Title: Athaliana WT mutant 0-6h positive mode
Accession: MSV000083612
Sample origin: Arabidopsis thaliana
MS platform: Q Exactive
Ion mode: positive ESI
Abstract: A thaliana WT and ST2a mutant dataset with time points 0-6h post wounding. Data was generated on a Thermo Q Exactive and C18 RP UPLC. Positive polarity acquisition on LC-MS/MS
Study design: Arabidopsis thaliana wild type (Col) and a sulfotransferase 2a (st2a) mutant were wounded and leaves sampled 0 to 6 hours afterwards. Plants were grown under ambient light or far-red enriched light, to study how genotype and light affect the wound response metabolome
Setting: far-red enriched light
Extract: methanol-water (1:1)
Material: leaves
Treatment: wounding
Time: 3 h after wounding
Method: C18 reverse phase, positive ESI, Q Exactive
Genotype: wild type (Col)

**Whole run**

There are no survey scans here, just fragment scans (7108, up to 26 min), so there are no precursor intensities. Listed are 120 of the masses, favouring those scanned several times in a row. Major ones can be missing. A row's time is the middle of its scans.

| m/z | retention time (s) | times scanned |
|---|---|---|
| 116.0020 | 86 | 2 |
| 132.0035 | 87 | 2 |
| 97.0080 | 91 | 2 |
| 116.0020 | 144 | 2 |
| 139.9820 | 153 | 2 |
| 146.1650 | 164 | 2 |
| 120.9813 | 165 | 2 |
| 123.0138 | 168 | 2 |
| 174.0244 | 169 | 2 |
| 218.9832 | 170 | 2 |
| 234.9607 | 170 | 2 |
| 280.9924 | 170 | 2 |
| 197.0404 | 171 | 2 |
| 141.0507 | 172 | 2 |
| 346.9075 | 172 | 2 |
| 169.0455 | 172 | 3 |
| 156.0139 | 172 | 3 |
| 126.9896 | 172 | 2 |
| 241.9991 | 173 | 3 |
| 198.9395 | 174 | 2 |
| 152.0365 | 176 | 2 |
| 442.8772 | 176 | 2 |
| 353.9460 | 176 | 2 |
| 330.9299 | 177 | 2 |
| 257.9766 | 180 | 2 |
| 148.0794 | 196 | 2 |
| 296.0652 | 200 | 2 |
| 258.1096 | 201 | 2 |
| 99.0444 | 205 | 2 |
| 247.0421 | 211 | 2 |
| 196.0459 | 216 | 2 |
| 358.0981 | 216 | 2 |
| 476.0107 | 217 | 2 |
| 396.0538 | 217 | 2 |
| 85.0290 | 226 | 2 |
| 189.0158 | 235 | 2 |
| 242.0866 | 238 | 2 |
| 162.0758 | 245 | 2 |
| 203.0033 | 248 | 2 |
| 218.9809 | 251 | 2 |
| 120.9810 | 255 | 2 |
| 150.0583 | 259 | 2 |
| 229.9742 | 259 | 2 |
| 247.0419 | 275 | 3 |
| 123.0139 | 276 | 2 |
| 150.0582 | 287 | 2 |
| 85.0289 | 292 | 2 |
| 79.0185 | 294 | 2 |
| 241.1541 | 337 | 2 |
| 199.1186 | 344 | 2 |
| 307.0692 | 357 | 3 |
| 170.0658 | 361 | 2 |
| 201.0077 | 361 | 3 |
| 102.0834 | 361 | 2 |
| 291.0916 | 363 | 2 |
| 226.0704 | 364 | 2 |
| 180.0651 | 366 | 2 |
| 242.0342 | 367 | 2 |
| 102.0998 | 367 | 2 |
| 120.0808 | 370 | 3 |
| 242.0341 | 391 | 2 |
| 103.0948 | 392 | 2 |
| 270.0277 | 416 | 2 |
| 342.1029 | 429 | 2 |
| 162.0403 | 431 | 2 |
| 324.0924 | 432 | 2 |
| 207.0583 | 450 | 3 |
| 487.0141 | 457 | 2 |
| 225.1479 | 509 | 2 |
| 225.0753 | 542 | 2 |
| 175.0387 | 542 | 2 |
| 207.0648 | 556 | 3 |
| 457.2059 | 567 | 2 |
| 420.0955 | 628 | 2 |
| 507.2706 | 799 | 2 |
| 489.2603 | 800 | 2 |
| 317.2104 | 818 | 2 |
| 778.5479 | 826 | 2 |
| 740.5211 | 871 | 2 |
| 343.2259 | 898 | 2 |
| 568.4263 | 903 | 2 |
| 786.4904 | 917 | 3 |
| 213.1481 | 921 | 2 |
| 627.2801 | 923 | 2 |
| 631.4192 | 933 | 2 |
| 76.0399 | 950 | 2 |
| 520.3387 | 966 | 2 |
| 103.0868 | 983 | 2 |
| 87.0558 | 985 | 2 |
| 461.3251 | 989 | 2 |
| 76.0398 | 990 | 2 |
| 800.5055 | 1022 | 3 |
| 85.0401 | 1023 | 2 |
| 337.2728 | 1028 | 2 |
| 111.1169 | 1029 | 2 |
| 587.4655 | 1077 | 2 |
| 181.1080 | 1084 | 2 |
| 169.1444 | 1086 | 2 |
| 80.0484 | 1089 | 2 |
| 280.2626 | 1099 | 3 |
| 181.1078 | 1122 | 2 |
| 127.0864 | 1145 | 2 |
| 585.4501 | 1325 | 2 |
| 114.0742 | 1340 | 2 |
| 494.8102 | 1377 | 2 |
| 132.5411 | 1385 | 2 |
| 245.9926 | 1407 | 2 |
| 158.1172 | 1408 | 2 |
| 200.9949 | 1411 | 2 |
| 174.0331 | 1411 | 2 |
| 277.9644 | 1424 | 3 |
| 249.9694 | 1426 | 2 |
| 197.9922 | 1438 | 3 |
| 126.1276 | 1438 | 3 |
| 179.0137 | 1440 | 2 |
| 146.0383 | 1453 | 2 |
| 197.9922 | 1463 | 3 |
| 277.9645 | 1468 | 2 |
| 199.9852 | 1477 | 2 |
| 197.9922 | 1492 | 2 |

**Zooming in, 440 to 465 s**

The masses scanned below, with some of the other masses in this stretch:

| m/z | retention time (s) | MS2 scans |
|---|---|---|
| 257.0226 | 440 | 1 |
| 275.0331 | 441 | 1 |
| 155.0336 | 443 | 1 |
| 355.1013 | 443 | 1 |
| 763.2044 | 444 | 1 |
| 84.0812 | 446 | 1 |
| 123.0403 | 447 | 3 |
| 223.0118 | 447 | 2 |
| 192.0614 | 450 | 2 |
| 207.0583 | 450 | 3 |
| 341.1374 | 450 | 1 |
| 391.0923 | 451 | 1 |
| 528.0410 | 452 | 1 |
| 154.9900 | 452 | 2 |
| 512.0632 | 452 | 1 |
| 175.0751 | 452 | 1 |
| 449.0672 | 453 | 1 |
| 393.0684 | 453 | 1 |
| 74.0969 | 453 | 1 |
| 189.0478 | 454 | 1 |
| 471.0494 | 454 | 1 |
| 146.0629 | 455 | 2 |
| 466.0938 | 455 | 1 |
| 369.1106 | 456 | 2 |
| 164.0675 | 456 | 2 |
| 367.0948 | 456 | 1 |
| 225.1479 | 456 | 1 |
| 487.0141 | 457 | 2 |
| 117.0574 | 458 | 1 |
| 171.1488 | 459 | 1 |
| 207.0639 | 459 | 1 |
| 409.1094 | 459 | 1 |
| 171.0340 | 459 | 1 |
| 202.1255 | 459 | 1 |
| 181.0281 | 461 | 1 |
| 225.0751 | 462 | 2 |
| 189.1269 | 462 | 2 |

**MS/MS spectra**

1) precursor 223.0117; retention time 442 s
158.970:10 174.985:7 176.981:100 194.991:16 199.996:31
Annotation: Reads as metal adduct ion.

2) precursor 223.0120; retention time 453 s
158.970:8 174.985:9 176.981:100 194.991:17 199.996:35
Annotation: Reads as metal adduct ion.

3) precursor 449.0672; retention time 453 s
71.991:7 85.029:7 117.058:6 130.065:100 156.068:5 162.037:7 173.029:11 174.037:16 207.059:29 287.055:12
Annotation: Putatively Indolylmethyl glucosinolate (C16H20N2O9S2, [M+H]+): O=S(=O)(O)ON=C(Cc1c[nH]c2ccccc12)SC1OC(CO)C(O)C(O)C1O Isomers are not excluded.
Fragment ions: 71.991 = C2H2NS+; 85.029 = C4H5O2+; 130.065 = C9H8N+ indolylmethyl (quinolinium); 162.037 = C9H8NS+; 174.037 = C10H8NS+; 207.059 = C10H11N2OS+

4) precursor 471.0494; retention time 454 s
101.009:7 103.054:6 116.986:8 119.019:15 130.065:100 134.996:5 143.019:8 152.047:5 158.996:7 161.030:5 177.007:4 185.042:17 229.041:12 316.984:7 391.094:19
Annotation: Comes out with scan 3, and the two masses fit one molecule, C16H20N2O9S2, as [M+H]+ there and [M+Na]+ here. Likely Indolylmethyl glucosinolate, O=S(=O)(O)ON=C(Cc1c[nH]c2ccccc12)SC1OC(CO)C(O)C(O)C1O or a close isomer (C16H20N2O9S2, [M+Na]+).
Fragment ions: 103.054 = C8H7+; 130.065 = C9H8N+; 152.047 = C9H7NNa+; 158.996 = C2H7O6S+; 391.094 = C16H20N2NaO6S+ (loss of SO3)
Chance of each structure for C16H20N2O9S2 [M+Na]+: Indolylmethyl glucosinolate, O=S(=O)(O)ON=C(Cc1c[nH]c2ccccc12)SC1OC(CO)C(O)C(O)C1O (0.11); O=S(=O)(O)ON=C(Cc1cc2ccccc2[nH]1)SC1OC(CO)C(O)C(O)C1O (0.05); something else (0.84)

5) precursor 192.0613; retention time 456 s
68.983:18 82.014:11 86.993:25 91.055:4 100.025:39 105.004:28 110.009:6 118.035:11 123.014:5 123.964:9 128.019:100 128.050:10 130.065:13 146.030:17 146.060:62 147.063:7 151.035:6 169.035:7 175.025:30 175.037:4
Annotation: Formula: undetermined. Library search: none.

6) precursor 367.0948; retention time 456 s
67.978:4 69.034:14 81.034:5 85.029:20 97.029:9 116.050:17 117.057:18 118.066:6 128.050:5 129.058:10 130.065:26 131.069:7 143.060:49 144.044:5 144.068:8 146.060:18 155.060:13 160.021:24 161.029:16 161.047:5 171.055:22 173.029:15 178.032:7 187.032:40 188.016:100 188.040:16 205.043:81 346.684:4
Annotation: [M+H]+ of C16H18N2O6S; a weak lead is OCC1OC(SC(=NO)c2cnc3ccccc3c2)C(O)C(O)C1O or something close to it.
Fragment ions: 69.034 = C4H5O+; 81.034 = C5H5O+; 85.029 = C4H5O2+; 97.029 = C5H5O2+; 116.050 = C8H6N+; 117.057 = C8H7N+•; 118.066 = C8H8N+; 128.050 = C9H6N+; 130.065 = C9H8N+; 143.060 = C9H7N2+; 144.044 = C9H6NO+; 146.060 = C9H8NO+; 155.060 = C10H7N2+; 160.021 = C9H6NS+; 161.029 = C9H7NS+•; 171.055 = C10H7N2O+; 173.029 = C10H7NS+•; 178.032 = C9H8NOS+; 187.032 = C10H7N2S+; 188.016 = C10H6NOS+; 188.040 = C10H8N2S+•; 205.043 = C10H9N2OS+
Chance of each structure for C16H18N2O6S [M+H]+: OCC1OC(SC(=NO)c2cnc3ccccc3c2)C(O)C(O)C1O (0.26); something else (0.74)

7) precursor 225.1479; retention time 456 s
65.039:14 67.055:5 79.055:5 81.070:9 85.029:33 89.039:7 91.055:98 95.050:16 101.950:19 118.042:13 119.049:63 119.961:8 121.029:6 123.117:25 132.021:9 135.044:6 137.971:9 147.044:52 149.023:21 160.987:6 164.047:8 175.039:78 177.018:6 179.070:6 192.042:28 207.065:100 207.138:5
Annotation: Ion formula C13H21O3+; adduct and structure open. A better scan would help confirm this. Much of the strong signal is not assigned to this ion.

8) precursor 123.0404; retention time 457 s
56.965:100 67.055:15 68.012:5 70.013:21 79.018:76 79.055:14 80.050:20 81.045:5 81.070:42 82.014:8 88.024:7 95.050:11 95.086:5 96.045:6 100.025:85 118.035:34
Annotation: By mass alone: 67.055 C5H7+. Formula: undetermined. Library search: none.

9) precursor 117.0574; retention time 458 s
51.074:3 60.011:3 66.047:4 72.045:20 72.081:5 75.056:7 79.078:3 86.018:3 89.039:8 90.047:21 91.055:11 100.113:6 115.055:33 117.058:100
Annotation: Losses from the precursor: HCN to 90.047. By mass alone: 89.039 C7H5+. Formula: undetermined. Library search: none.

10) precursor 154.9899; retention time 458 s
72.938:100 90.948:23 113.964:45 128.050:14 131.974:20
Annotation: Reads as inorganic or metal-containing ion.

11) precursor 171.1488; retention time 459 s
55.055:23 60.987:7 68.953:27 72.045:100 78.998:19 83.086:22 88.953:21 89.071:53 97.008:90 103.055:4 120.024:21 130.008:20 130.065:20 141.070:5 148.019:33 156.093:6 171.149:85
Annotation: [M+H]+ of C9H18N2O; best candidate, uncertain: 3-Cyclohexyl-1,1-dimethylurea, CN(C)C(=O)NC1CCCCC1.

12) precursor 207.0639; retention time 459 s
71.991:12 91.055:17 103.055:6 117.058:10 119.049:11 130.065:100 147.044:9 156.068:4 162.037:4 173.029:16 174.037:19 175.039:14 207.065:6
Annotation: Ion formula probably C11H11O4+. A better scan would help confirm this. Much of the strong signal is not assigned to this ion.

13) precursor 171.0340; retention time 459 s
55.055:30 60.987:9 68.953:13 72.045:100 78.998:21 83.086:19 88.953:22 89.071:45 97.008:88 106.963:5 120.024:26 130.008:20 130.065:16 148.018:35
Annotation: By mass alone: 55.055 C4H7+. Formula: undetermined. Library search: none.

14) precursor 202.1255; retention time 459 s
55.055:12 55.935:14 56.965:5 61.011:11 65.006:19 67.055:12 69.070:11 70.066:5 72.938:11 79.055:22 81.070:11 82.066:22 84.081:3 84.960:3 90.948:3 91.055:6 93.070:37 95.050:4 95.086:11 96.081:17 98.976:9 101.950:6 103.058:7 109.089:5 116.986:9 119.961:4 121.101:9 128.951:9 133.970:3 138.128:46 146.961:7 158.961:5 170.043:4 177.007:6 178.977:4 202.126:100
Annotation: [M+H]+ of C10H19NOS; best candidate, uncertain: 9-methanesulfinylnonanenitrile, C[S+]([O-])CCCCCCCCC#N.
Fragment ions: 55.055 = C4H7+; 61.011 = C2H5S+; 65.006 = CH5OS+; 67.055 = C5H7+; 69.070 = C5H9+; 70.066 = C4H8N+; 79.055 = C6H7+; 81.070 = C6H9+; 82.066 = C5H8N+; 84.081 = C5H10N+; 91.055 = C7H7+; 93.070 = C7H9+; 95.050 = C6H7O+; 95.086 = C7H11+; 96.081 = C6H10N+; 103.058 = C5H11S+ (loss of C5H9NO); 121.101 = C9H13+; 138.128 = C9H16N+ (loss of CH4OS); 202.126 = precursor
Chance of each structure for C10H19NOS [M+H]+: 9-methanesulfinylnonanenitrile, C[S+]([O-])CCCCCCCCC#N (0.65); something else (0.35)

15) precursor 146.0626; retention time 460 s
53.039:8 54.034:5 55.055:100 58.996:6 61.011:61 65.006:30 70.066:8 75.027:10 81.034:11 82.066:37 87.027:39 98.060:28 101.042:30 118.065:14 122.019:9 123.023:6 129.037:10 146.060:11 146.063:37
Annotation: C6H12NOS+; most likely C6H11NOS as [M+H]+. No structure assigned.
Fragment ions: 53.039 = C4H5+ (loss of C2H7NOS); 54.034 = C3H4N+ (loss of C3H8OS); 55.055 = C4H7+ (loss of C2H5NOS); 58.996 = C2H3S+ (loss of C4H9NO); 61.011 = C2H5S+ (loss of C4H7NO); 65.006 = CH5OS+ (loss of C5H7N); 70.066 = C4H8N+ (loss of C2H4OS); 75.027 = C3H7S+ (loss of C3H5NO); 81.034 = C5H5O+; 82.066 = C5H8N+ (loss of CH4OS); 87.027 = C4H7S+ (loss of C2H5NO); 98.060 = C5H8NO+ (loss of CH4S); 101.042 = C5H9S+ (loss of CH3NO); 129.037 = C6H9OS+ (loss of NH3); 146.063 = precursor

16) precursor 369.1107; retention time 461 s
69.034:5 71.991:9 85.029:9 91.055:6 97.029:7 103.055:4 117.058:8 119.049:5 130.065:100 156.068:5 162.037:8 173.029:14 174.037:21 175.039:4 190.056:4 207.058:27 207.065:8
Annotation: [M+H]+ of C16H20N2O6S, probably 3-Indolylmethyldesulfoglucosinolate, OCC1OC(SC(Cc2c[nH]c3ccccc23)=NO)C(O)C(O)C1O.
Fragment ions: 69.034 = C4H5O+; 71.991 = C2H2NS+; 85.029 = C4H5O2+; 91.055 = C7H7+; 97.029 = C5H5O2+; 103.055 = C8H7+; 119.049 = C8H7O+; 130.065 = C9H8N+ indolylmethyl (quinolinium); 162.037 = C9H8NS+; 173.029 = C10H7NS+•; 174.037 = C10H8NS+; 207.058 = C10H11N2OS+; 207.065 = C11H11O4+
Chance of each structure for C16H20N2O6S [M+H]+: 3-Indolylmethyldesulfoglucosinolate, OCC1OC(SC(Cc2c[nH]c3ccccc23)=NO)C(O)C(O)C1O (0.73); something else (0.27)

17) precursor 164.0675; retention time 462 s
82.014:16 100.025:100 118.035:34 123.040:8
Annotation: Probably not a sample metabolite as such: magnesium adduct ion, MgC6H10N3O+.

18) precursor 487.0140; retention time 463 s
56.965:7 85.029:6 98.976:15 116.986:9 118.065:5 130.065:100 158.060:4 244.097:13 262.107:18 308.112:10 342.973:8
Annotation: By mass alone: 130.065 C9H8N+, 118.065 C8H8N+, 85.029 C4H5O2+. Possible markers: 130.065 (indole methylene). Formula: undetermined. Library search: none.

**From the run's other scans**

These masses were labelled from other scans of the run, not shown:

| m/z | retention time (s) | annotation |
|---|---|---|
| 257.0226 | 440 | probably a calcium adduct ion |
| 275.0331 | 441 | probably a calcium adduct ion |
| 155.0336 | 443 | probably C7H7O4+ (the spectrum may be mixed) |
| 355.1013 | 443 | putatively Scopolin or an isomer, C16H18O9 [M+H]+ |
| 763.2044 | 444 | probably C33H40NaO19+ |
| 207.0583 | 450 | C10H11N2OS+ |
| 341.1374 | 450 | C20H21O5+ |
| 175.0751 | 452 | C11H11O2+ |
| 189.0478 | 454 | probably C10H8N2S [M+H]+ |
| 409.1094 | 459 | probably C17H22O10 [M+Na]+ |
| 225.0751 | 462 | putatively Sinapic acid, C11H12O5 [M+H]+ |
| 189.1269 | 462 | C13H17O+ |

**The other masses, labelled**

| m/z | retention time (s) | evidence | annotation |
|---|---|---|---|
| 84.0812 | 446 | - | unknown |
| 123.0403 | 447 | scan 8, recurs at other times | unknown (perhaps background, or a peak's tail) |
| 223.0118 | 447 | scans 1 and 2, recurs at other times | probably a metal adduct ion (perhaps background, or a peak's tail) |
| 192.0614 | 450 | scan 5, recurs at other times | unknown (perhaps background, or a peak's tail) |
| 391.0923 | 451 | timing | probably [M+Na]+ of the molecule that gives 369.1106 (likely 3-Indolylmethyldesulfoglucosinolate) |
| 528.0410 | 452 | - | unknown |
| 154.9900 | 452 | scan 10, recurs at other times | probably an inorganic or metal-containing ion (perhaps background, or a peak's tail) |
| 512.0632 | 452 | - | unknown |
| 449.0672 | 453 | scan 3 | putatively Indolylmethyl glucosinolate, C16H20N2O9S2 [M+H]+ |
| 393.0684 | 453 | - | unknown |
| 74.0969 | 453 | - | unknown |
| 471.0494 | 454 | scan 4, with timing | probably [M+Na]+ of the molecule that gives 449.0672 (putatively Indolylmethyl glucosinolate) |
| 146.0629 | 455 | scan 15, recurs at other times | probably C6H11NOS [M+H]+ (perhaps background, or a peak's tail) |
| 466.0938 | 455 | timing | probably [M+NH4]+ of the molecule that gives 449.0672 (putatively Indolylmethyl glucosinolate) |
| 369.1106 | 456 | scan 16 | likely 3-Indolylmethyldesulfoglucosinolate, C16H20N2O6S [M+H]+ |
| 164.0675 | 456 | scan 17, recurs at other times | probably a magnesium adduct ion (perhaps background, or a peak's tail) |
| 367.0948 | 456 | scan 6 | tentatively OCC1OC(SC(=NO)c2cnc3ccccc3c2)C(O)C(O)C1O or an isomer, C16H18N2O6S [M+H]+ |
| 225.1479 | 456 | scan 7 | probably C13H21O3+ (the spectrum may be mixed) |
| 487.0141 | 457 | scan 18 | unknown |
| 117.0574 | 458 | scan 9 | unknown |
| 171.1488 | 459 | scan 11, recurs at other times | tentatively 3-Cyclohexyl-1,1-dimethylurea, C9H18N2O [M+H]+ (perhaps background, or a peak's tail) |
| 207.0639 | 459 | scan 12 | tentatively C11H11O4+ (the spectrum may be mixed) |
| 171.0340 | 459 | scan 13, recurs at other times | unknown (perhaps background, or a peak's tail) |
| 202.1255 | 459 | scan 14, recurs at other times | tentatively 9-methanesulfinylnonanenitrile, C10H19NOS [M+H]+ (perhaps background, or a peak's tail) |
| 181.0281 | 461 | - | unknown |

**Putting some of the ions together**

- At 453 s, 3 masses probably come from one molecule, putatively Indolylmethyl glucosinolate (C16H20N2O9S2): 449.0672 [M+H]+, 471.0494 [M+Na]+ and 466.0938 [M+NH4]+.
- At 456 s, 2 masses probably come from one molecule, likely 3-Indolylmethyldesulfoglucosinolate (C16H20N2O6S): 369.1106 [M+H]+ and 391.0923 [M+Na]+.